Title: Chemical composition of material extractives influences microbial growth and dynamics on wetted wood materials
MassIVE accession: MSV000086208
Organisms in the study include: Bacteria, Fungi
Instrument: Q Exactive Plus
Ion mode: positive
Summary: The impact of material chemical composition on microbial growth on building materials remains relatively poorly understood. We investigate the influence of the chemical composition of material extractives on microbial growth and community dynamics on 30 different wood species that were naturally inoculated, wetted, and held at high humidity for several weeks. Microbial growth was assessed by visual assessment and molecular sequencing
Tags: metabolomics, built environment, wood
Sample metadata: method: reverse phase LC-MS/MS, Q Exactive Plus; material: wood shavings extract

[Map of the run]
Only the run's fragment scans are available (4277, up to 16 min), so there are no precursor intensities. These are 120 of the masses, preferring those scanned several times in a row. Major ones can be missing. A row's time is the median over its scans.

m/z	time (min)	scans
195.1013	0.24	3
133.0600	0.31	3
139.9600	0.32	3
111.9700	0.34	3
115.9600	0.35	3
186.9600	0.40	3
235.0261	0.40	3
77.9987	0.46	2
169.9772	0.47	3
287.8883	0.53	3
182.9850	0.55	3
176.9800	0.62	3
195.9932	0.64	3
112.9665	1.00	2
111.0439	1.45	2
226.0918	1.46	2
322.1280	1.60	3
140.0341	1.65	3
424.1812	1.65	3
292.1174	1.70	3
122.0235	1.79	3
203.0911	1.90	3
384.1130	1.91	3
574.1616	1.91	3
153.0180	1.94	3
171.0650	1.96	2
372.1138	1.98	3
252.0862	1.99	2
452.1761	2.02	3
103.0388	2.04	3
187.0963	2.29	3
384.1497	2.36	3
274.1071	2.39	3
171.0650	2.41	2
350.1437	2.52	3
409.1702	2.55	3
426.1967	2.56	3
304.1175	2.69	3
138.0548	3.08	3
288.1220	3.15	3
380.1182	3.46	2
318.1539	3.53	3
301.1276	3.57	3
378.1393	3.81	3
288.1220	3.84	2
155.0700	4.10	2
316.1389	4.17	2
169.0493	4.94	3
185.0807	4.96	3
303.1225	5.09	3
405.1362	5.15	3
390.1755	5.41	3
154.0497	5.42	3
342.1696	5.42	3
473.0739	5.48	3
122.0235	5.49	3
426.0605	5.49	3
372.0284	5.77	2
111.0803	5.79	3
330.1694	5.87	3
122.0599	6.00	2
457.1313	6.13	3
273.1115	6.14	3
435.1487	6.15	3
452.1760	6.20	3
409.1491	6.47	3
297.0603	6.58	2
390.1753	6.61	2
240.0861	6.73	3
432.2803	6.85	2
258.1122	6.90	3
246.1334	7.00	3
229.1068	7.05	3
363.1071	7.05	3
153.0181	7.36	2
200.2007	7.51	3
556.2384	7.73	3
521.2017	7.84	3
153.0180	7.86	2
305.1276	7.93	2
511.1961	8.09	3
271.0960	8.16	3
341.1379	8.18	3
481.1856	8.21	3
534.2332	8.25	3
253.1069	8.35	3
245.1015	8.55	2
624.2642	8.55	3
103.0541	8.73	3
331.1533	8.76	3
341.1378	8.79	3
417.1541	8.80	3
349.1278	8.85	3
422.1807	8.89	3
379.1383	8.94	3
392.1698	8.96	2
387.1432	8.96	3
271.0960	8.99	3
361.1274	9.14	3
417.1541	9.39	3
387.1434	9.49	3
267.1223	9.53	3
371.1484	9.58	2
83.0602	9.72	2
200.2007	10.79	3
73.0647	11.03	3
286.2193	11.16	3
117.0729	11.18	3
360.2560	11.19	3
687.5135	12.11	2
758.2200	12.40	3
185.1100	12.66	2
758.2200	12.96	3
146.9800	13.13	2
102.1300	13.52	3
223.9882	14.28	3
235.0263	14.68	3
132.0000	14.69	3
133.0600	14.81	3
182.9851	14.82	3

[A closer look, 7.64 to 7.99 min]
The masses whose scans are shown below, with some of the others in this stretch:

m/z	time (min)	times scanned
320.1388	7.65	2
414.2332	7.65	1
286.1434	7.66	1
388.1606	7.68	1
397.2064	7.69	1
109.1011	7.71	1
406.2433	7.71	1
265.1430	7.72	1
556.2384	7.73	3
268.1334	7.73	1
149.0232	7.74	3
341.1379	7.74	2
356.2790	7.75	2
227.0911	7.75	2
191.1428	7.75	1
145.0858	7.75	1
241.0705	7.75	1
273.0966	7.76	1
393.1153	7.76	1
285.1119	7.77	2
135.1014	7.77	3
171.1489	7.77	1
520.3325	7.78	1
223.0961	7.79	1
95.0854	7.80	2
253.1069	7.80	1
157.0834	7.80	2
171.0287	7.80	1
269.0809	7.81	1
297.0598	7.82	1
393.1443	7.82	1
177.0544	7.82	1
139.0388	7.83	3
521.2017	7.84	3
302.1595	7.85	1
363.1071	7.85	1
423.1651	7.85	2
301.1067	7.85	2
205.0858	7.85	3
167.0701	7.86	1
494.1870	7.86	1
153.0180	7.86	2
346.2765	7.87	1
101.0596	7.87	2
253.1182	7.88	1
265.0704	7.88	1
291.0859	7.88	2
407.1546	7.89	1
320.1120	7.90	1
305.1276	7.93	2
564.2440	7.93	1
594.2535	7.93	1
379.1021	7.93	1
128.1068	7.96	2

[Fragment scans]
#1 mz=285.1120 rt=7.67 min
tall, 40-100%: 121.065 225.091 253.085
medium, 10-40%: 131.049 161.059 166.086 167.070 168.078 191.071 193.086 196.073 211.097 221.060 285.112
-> Ion formula C17H17O4+; adduct and structure open. (p = 1.00).
Peak assignments: m/z 285.112 C17H17O4+ (precursor); m/z 253.085 C16H13O3+ (CH4O lost); m/z 225.091 C15H13O2+ (C2H4O2 lost); m/z 221.060 C15H9O2+; m/z 196.073 C10H12O4+•; m/z 193.086 C11H13O3+ (C6H4O lost); m/z 191.071 C11H11O3+ (C6H6O lost); m/z 168.078 C9H12O3+•; m/z 167.070 C9H11O3+; m/z 161.059 C10H9O2+; m/z 131.049 C9H7O+; m/z 121.065 C8H9O+

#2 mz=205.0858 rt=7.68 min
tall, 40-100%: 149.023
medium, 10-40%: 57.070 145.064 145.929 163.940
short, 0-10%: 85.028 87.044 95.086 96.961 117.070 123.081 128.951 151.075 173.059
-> Ion formula C12H13O3+; adduct and structure open. (p = 0.98).
Structure candidates, most likely first: Monobutyl phthalate, CCCCOC(=O)c1ccccc1C(=O)O as [M+H-H2O]+ (0.10); 7-phenyl-6,8-dioxabicyclo[3.2.1]oct-2-en-4-ol, OC1C=CC2OC1OC2c1ccccc1 as [M+H]+ (0.10); Diethyl phthalate, CCOC(=O)c1ccccc1C(=O)OCC as [M+H-H2O]+ (0.04); other (0.76)
Peak assignments: m/z 173.059 C11H9O2+ (CH4O lost); m/z 151.075 C9H11O2+ (C3H2O lost); m/z 149.023 C8H5O3+ (C4H8 lost); m/z 145.064 C10H9O+ (C2H4O2 lost); m/z 123.081 C8H11O+ (C4H2O2 lost); m/z 117.070 C9H9+ (C3H4O3 lost); m/z 87.044 C4H7O2+; m/z 85.028 C4H5O2+; m/z 57.070 C4H9+

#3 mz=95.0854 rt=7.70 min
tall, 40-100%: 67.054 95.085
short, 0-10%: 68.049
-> Ion formula C7H11+; adduct and structure open. Possibly formed in the source. (p = 1.00).
Peak assignments: m/z 95.085 C7H11+ (precursor); m/z 67.054 C5H7+ (C2H4 lost)

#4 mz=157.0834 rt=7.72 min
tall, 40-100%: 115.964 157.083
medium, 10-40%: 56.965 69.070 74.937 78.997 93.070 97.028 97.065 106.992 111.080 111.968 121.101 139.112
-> Ion formula C6H14NaO3+; adduct and structure open. Another ion of the same compound would help confirm this. Much of the strong signal is not assigned to this ion.

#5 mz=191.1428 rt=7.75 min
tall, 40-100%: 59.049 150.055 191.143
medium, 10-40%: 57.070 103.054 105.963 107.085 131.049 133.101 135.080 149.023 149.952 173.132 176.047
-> Ion formula C13H19O+; adduct and structure open.

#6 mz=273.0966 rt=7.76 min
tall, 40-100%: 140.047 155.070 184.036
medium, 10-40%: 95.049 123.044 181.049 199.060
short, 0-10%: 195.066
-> Likely formula C12H16O7 ([M+H]+, ion C12H17O7+). (p = 1.00).
Structure candidates for C12H16O7 [M+H]+, most likely first: COc1cc(C(=O)O)cc(OC)c1OCC(O)CO (in silico) (0.13); 2,3-dihydroxypropyl 4-hydroxy-3,5-dimethoxybenzoate, COc1cc(C(=O)OCC(O)CO)cc(OC)c1O (0.10); COc1cc(C(=O)OC(CO)CO)cc(OC)c1O (0.10); COc1cc(C(=O)O)cc(OC)c1OC(CO)CO (in silico) (0.03); other (0.64)
Peak assignments: m/z 199.060 C9H11O5+ (C3H6O2 lost); m/z 195.066 C10H11O4+ (C2H6O3 lost); m/z 184.036 C8H8O5+•; m/z 181.049 C9H9O4+ (C3H8O3 lost); m/z 155.070 C8H11O3+; m/z 140.047 C7H8O3+•; m/z 123.044 C7H7O2+; m/z 95.049 C6H7O+

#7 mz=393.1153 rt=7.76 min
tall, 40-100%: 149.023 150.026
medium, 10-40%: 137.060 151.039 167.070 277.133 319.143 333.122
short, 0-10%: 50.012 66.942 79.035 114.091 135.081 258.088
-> Fragments with one fitting formula: 167.070 C9H11O3+, 137.060 C8H9O2+, 114.091 C6H12NO+.

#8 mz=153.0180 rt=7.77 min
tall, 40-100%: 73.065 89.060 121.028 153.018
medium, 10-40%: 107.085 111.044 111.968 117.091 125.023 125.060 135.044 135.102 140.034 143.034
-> Tentative composition C7H5O4+. Much of the strong signal is not assigned to this ion.

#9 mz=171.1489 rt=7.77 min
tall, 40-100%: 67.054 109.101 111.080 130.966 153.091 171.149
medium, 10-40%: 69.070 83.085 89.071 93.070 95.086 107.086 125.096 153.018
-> Likely formula C9H18N2O ([M+H]+, ion C9H19N2O+). (p = 0.74).
Peak assignments: m/z 171.149 C9H19N2O+ (precursor); m/z 125.096 C8H13O+ (CH6N2 lost); m/z 111.080 C7H11O+ (C2H8N2 lost); m/z 109.101 C8H13+ (CH6N2O lost); m/z 107.086 C8H11+; m/z 95.086 C7H11+ (C2H8N2O lost); m/z 93.070 C7H9+; m/z 89.071 C3H9N2O+ (C6H10 lost); m/z 83.085 C6H11+ (C3H8N2O lost); m/z 69.070 C5H9+; m/z 67.054 C5H7+

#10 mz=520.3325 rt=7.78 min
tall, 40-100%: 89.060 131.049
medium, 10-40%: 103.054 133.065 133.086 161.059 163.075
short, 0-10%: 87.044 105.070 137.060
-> [M+NH4]+ of C22H46O12; probably undecaethylene glycol, OCCOCCOCCOCCOCCOCCOCCOCCOCCOCCOCCO or a near isomer. (p = 0.76).
Structure candidates for C22H46O12 [M+NH4]+, most likely first: undecaethylene glycol, OCCOCCOCCOCCOCCOCCOCCOCCOCCOCCOCCO (0.38); other (0.62)
Peak assignments: m/z 163.075 C10H11O2+; m/z 161.059 C10H9O2+; m/z 137.060 C8H9O2+; m/z 133.086 C6H13O3+; m/z 133.065 C9H9O+; m/z 131.049 C9H7O+; m/z 105.070 C8H9+; m/z 103.054 C8H7+; m/z 89.060 C4H9O2+; m/z 87.044 C4H7O2+

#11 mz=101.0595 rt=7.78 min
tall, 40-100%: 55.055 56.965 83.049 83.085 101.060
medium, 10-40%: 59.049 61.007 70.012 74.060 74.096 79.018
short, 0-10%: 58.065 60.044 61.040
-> Ion formula C5H9O2+; adduct and structure open. Possibly formed in the source.

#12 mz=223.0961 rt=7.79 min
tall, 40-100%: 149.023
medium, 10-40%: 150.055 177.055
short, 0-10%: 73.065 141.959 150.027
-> Tentatively Diethyl phthalate, CCOC(=O)c1ccccc1C(=O)OCC (C12H14O4, [M+H]+). (p = 0.57).
Structure candidates for C12H14O4 [M+H]+, most likely first: Diethyl phthalate, CCOC(=O)c1ccccc1C(=O)OCC (0.57); other (0.43)
Peak assignments: m/z 177.055 C10H9O3+ (C2H6O lost); m/z 149.023 C8H5O3+ (C4H10O lost); m/z 73.065 C4H9O+

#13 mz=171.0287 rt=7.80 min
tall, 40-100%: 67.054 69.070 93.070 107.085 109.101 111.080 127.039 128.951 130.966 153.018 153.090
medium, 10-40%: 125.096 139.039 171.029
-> Likely formula C7H6O5 ([M+H]+, ion C7H7O5+). Much of the strong signal is not assigned to this ion.

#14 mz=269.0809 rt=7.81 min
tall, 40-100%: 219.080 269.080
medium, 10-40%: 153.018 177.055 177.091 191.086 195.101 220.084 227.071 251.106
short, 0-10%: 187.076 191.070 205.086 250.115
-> Tentative composition C16H13O4+.

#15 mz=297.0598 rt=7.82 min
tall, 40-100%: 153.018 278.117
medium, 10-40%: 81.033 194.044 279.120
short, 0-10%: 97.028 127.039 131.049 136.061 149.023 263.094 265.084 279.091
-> Fragments with one fitting formula: 136.061 C5H6N5+, 127.039 C6H7O3+, 97.028 C5H5O2+, 81.033 C5H5O+.

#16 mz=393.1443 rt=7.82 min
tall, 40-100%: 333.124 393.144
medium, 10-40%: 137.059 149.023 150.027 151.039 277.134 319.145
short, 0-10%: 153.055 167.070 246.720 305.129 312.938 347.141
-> Tentative composition C22H21N2O5+. (p = 0.85).
Structure candidates for C22H20N2O5 [M+H]+, most likely first: 7-Ethyl-10-hydroxycamptothecin, CCc1c2c(nc3ccc(O)cc13)-c1cc3c(c(=O)n1C2)COC(=O)C3(O)CC (0.20); CCC1(O)CC(=O)OCc2c1cc1n(c2=O)Cc2cc3cc(OC)ccc3nc2-1 (0.10); COc1cc(C=Cc2cc(C=Cc3ccc(O)c(OC)c3)[nH]c(=O)n2)ccc1O (0.03); other (0.67)
Peak assignments: m/z 393.144 C22H21N2O5+ (precursor); m/z 333.124 C20H17N2O3+ (C2H4O2 lost); m/z 305.129 C19H17N2O2+ (C3H4O3 lost); m/z 167.070 C9H11O3+; m/z 153.055 C8H9O3+; m/z 151.039 C8H7O3+; m/z 149.023 C8H5O3+; m/z 137.059 C8H9O2+

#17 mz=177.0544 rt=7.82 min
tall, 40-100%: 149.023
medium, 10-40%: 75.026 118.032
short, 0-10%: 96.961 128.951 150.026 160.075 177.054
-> Tentative composition C10H9O3+. Possibly formed in the source. (p = 0.89).
Peak assignments: m/z 177.054 C10H9O3+ (precursor); m/z 149.023 C8H5O3+ (C2H4 lost)

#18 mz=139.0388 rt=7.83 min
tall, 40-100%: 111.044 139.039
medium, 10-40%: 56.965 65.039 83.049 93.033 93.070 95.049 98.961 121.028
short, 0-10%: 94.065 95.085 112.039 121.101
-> Ion formula C7H7O3+; adduct and structure open. Possibly formed in the source. (p = 1.00).
Peak assignments: m/z 139.039 C7H7O3+ (precursor); m/z 121.028 C7H5O2+ (H2O lost); m/z 111.044 C6H7O2+ (CO lost); m/z 95.049 C6H7O+ (CO2 lost); m/z 93.033 C6H5O+ (CH2O2 lost); m/z 83.049 C5H7O+ (C2O2 lost); m/z 65.039 C5H5+ (C2H2O3 lost)

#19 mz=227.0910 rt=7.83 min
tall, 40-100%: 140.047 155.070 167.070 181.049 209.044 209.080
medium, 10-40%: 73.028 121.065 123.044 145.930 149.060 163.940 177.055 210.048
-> Likely formula C11H14O5 ([M+H]+, ion C11H15O5+). (p = 0.96).
Structure candidates for C11H14O5 [M+H]+, most likely first: COc1cc(C(=O)CCO)cc(OC)c1O (0.10); other (0.90)
Peak assignments: m/z 209.080 C11H13O4+ (H2O lost); m/z 181.049 C9H9O4+ (C2H6O lost); m/z 177.055 C10H9O3+; m/z 167.070 C9H11O3+ (C2H4O2 lost); m/z 155.070 C8H11O3+ (C3H4O2 lost); m/z 149.060 C9H9O2+ (C2H6O3 lost); m/z 140.047 C7H8O3+•; m/z 123.044 C7H7O2+; m/z 121.065 C8H9O+; m/z 73.028 C3H5O2+

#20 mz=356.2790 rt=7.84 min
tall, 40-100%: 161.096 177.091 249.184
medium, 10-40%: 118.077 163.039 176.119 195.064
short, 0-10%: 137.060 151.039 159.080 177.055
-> Tentatively 1,4-bis(2-tert-butylperoxypropan-2-yl)benzene, CC(C)(C)OOC(C)(C)c1ccc(C(C)(C)OOC(C)(C)C)cc1 (C20H34O4, [M+NH4]+). (p = 0.55).
Structure candidates for C20H34O4 [M+NH4]+, most likely first: 1,4-bis(2-tert-butylperoxypropan-2-yl)benzene, CC(C)(C)OOC(C)(C)c1ccc(C(C)(C)OOC(C)(C)C)cc1 (0.55); other (0.45)
Peak assignments: m/z 177.091 C11H13O2+; m/z 176.119 C12H16O+•; m/z 161.096 C11H13O+; m/z 159.080 C11H11O+; m/z 151.039 C8H7O3+; m/z 137.060 C8H9O2+; m/z 118.077 C9H10+•

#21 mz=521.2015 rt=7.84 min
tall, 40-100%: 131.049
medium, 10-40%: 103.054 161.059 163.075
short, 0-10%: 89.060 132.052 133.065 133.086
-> Ion formula C26H33O11+; adduct and structure open. (p = 1.00).
Peak assignments: m/z 163.075 C10H11O2+; m/z 161.059 C10H9O2+; m/z 133.086 C6H13O3+; m/z 133.065 C9H9O+; m/z 131.049 C9H7O+; m/z 103.054 C8H7+; m/z 89.060 C4H9O2+

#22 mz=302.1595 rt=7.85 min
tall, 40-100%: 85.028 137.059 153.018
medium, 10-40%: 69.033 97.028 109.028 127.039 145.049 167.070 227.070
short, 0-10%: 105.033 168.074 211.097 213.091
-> Likely formula C14H20O6 ([M+NH4]+, ion C14H24NO6+). (p = 0.95).
Peak assignments: m/z 213.091 C14H13O2+; m/z 211.097 C11H15O4+ (C3H9NO2 lost); m/z 167.070 C9H11O3+; m/z 153.018 C7H5O4+; m/z 145.049 C6H9O4+; m/z 137.059 C8H9O2+; m/z 127.039 C6H7O3+; m/z 109.028 C6H5O2+; m/z 105.033 C7H5O+; m/z 97.028 C5H5O2+; m/z 85.028 C4H5O2+; m/z 69.033 C4H5O+

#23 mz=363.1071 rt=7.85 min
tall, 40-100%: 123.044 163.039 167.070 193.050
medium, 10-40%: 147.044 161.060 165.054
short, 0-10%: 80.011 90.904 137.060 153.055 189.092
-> Likely formula C18H18O8 ([M+H]+, ion C18H19O8+). (p = 0.96).
Peak assignments: m/z 193.050 C10H9O4+; m/z 167.070 C9H11O3+; m/z 165.054 C9H9O3+; m/z 163.039 C9H7O3+; m/z 161.060 C10H9O2+; m/z 153.055 C8H9O3+; m/z 147.044 C9H7O2+; m/z 137.060 C8H9O2+; m/z 123.044 C7H7O2+

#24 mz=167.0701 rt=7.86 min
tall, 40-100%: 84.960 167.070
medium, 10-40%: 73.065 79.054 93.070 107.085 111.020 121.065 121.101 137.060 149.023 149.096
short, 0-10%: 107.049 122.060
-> Likely formula C9H10O3 ([M+H]+, ion C9H11O3+).

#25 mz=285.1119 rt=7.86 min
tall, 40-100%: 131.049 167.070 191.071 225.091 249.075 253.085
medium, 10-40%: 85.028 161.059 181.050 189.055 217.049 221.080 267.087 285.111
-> Ion formula C17H17O4+; adduct and structure open. A better scan would help confirm this. (p = 0.98).
Peak assignments: m/z 285.111 C17H17O4+ (precursor); m/z 253.085 C16H13O3+ (CH4O lost); m/z 225.091 C15H13O2+ (C2H4O2 lost); m/z 221.080 C12H13O4+ (C5H4 lost); m/z 217.049 C12H9O4+ (C5H8 lost); m/z 191.071 C11H11O3+ (C6H6O lost); m/z 189.055 C11H9O3+ (C6H8O lost); m/z 181.050 C9H9O4+; m/z 167.070 C9H11O3+; m/z 161.059 C10H9O2+; m/z 131.049 C9H7O+; m/z 85.028 C4H5O2+

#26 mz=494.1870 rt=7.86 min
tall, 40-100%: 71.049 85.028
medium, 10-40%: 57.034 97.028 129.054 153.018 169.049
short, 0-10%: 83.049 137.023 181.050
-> Likely formula C20H28O13 ([M+NH4]+, ion C20H32NO13+). (p = 0.97).
Peak assignments: m/z 181.050 C9H9O4+; m/z 169.049 C8H9O4+; m/z 153.018 C7H5O4+; m/z 137.023 C7H5O3+; m/z 129.054 C6H9O3+; m/z 97.028 C5H5O2+; m/z 85.028 C4H5O2+; m/z 83.049 C5H7O+; m/z 71.049 C4H7O+; m/z 57.034 C3H5O+

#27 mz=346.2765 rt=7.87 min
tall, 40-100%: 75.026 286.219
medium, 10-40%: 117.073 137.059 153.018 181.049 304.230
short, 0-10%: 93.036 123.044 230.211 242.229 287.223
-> Neutral losses: C3H6 to 304.230. Fragments with one fitting formula: 123.044 C7H7O2+.

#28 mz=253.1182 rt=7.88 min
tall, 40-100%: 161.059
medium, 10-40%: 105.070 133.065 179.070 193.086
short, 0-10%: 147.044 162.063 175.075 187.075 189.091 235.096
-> Ion formula C12H17N2O4+; adduct and structure open. (p = 0.98).
Peak assignments: m/z 193.086 C11H13O3+ (CH4N2O lost); m/z 179.070 C10H11O3+ (C2H6N2O lost); m/z 175.075 C11H11O2+ (CH6N2O2 lost); m/z 161.059 C10H9O2+ (C2H8N2O2 lost); m/z 147.044 C9H7O2+; m/z 133.065 C9H9O+; m/z 105.070 C8H9+

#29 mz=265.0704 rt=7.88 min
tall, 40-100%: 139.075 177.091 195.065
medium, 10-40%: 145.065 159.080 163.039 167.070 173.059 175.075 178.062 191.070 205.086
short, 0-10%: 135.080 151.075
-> Tentative composition C13H13O6+. (p = 0.81).
Peak assignments: m/z 195.065 C10H11O4+ (C3H2O2 lost); m/z 191.070 C11H11O3+ (C2H2O3 lost); m/z 178.062 C10H10O3+•; m/z 177.091 C11H13O2+ (C2O4 lost); m/z 175.075 C11H11O2+ (C2H2O4 lost); m/z 173.059 C11H9O2+ (C2H4O4 lost); m/z 167.070 C9H11O3+ (C4H2O3 lost); m/z 163.039 C9H7O3+; m/z 159.080 C11H11O+; m/z 151.075 C9H11O2+; m/z 145.065 C10H9O+; m/z 135.080 C9H11O+

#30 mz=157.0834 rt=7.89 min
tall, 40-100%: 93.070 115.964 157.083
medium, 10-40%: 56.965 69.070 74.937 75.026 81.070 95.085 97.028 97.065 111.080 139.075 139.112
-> Ion formula C6H14NaO3+; adduct and structure open. Another ion of the same compound would help confirm this. Much of the strong signal is not assigned to this ion.

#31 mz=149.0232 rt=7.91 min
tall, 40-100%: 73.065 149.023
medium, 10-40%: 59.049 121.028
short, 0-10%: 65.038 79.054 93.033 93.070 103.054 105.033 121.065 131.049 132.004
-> Tentative composition C8H5O3+. A better scan would help confirm this.

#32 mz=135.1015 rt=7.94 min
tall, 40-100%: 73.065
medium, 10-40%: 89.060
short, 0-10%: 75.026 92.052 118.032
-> [M+H]+ of C6H14O3, probably 2-(2-Ethoxyethoxy)ethanol, CCOCCOCCO. (p = 0.80).
Structure candidates for C6H14O3 [M+H]+, most likely first: 2-(2-Ethoxyethoxy)ethanol, CCOCCOCCO (0.80); other (0.20)
Peak assignments: m/z 89.060 C4H9O2+ (C2H6O lost); m/z 73.065 C4H9O+ from *CCOCC

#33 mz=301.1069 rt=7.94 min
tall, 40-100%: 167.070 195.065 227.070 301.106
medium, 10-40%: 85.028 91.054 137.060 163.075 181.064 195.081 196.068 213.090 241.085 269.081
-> Ion formula C17H17O5+; adduct and structure open. (p = 1.00).
Peak assignments: m/z 301.106 C17H17O5+ (precursor); m/z 269.081 C16H13O4+ (CH4O lost); m/z 241.085 C15H13O3+ (C2H4O2 lost); m/z 227.070 C14H11O3+ (C3H6O2 lost); m/z 213.090 C14H13O2+ (C3H4O3 lost); m/z 195.081 C14H11O+; m/z 195.065 C10H11O4+; m/z 181.064 C13H9O+; m/z 167.070 C9H11O3+; m/z 163.075 C10H11O2+; m/z 137.060 C8H9O2+; m/z 91.054 C7H7+; m/z 85.028 C4H5O2+

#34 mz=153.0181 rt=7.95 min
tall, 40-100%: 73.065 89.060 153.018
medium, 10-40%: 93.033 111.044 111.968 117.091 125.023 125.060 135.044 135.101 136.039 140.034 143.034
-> Tentative composition C7H5O4+. Much of the strong signal is not assigned to this ion.

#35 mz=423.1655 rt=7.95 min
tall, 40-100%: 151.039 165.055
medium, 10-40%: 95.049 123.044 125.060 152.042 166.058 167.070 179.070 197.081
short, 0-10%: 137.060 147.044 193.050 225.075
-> Tentative composition C21H27O9+. A better scan would help confirm this. (p = 0.89).
Peak assignments: m/z 225.075 C11H13O5+; m/z 197.081 C10H13O4+; m/z 193.050 C10H9O4+; m/z 179.070 C10H11O3+; m/z 167.070 C9H11O3+; m/z 165.055 C9H9O3+; m/z 151.039 C8H7O3+; m/z 147.044 C9H7O2+; m/z 137.060 C8H9O2+; m/z 125.060 C7H9O2+; m/z 123.044 C7H7O2+; m/z 95.049 C6H7O+

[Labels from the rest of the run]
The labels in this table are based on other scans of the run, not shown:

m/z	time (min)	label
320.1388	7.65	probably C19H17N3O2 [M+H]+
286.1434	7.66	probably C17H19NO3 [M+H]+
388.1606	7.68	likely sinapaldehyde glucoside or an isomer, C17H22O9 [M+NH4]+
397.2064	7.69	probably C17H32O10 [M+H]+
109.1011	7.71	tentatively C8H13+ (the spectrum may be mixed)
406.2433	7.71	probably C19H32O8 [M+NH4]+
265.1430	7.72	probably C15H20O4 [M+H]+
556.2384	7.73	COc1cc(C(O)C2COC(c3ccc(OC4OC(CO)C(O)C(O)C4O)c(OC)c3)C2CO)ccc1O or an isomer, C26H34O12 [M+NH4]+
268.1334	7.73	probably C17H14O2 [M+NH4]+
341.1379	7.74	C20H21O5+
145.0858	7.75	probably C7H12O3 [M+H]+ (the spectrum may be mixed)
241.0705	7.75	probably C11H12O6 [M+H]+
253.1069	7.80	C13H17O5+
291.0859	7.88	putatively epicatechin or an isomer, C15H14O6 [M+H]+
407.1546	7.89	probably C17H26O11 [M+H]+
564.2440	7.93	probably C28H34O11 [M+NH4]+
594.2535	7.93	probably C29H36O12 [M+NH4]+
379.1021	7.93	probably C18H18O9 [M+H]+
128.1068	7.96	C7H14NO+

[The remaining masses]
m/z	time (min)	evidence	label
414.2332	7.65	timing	probably [M+NH4]+ of the molecule that gives 397.2064 (C17H32O10)
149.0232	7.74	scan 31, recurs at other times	tentatively C8H5O3+ (perhaps background, or a peak's tail)
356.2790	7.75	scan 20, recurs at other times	tentatively 1,4-bis(2-tert-butylperoxypropan-2-yl)benzene, C20H34O4 [M+NH4]+, usually a lab contaminant (perhaps background, or a peak's tail)
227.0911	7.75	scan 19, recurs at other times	probably C11H14O5 [M+H]+ (perhaps background, or a peak's tail)
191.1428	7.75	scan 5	probably C13H19O+
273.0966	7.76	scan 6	probably C12H16O7 [M+H]+
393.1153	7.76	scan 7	unknown
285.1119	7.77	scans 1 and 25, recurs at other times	C17H17O4+ (perhaps background, or a peak's tail)
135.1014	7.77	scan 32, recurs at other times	likely 2-(2-Ethoxyethoxy)ethanol, C6H14O3 [M+H]+, usually a lab contaminant (perhaps background, or a peak's tail)
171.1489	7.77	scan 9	probably C9H18N2O [M+H]+
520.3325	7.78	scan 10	likely undecaethylene glycol or an isomer, C22H46O12 [M+NH4]+, usually a lab contaminant
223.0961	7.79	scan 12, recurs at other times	tentatively Diethyl phthalate, C12H14O4 [M+H]+, usually a lab contaminant (perhaps background, or a peak's tail)
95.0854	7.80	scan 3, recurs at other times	C7H11+ (perhaps background, or a peak's tail)
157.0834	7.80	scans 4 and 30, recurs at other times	probably C6H14NaO3+ (the spectrum may be mixed) (perhaps background, or a peak's tail)
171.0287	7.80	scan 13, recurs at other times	probably C7H6O5 [M+H]+ (the spectrum may be mixed) (perhaps background, or a peak's tail)
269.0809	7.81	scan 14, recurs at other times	tentatively C16H13O4+ (perhaps background, or a peak's tail)
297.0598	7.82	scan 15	unknown
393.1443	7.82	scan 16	tentatively C22H21N2O5+
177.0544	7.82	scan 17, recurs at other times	tentatively C10H9O3+ (perhaps background, or a peak's tail)
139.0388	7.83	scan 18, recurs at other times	C7H7O3+ (perhaps background, or a peak's tail)
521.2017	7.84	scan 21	C26H33O11+
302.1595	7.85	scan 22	probably C14H20O6 [M+NH4]+
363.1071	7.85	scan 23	probably C18H18O8 [M+H]+
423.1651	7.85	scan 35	tentatively C21H27O9+
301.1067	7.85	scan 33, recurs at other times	C17H17O5+ (perhaps background, or a peak's tail)
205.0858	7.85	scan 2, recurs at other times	C12H13O3+ (perhaps background, or a peak's tail)
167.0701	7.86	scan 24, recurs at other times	probably C9H10O3 [M+H]+ (perhaps background, or a peak's tail)
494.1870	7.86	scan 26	probably C20H28O13 [M+NH4]+
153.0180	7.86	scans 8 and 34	tentatively C7H5O4+ (the spectrum may be mixed)
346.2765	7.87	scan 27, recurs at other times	unknown (perhaps background, or a peak's tail)
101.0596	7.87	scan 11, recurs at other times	probably C5H9O2+ (perhaps background, or a peak's tail)
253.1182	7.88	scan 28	C12H17N2O4+
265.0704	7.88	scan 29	tentatively C13H13O6+
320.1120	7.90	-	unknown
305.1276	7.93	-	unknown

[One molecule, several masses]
- At 7.69 min, 2 masses probably come from one molecule, C17H32O10: 397.2064 [M+H]+ and 414.2332 [M+NH4]+.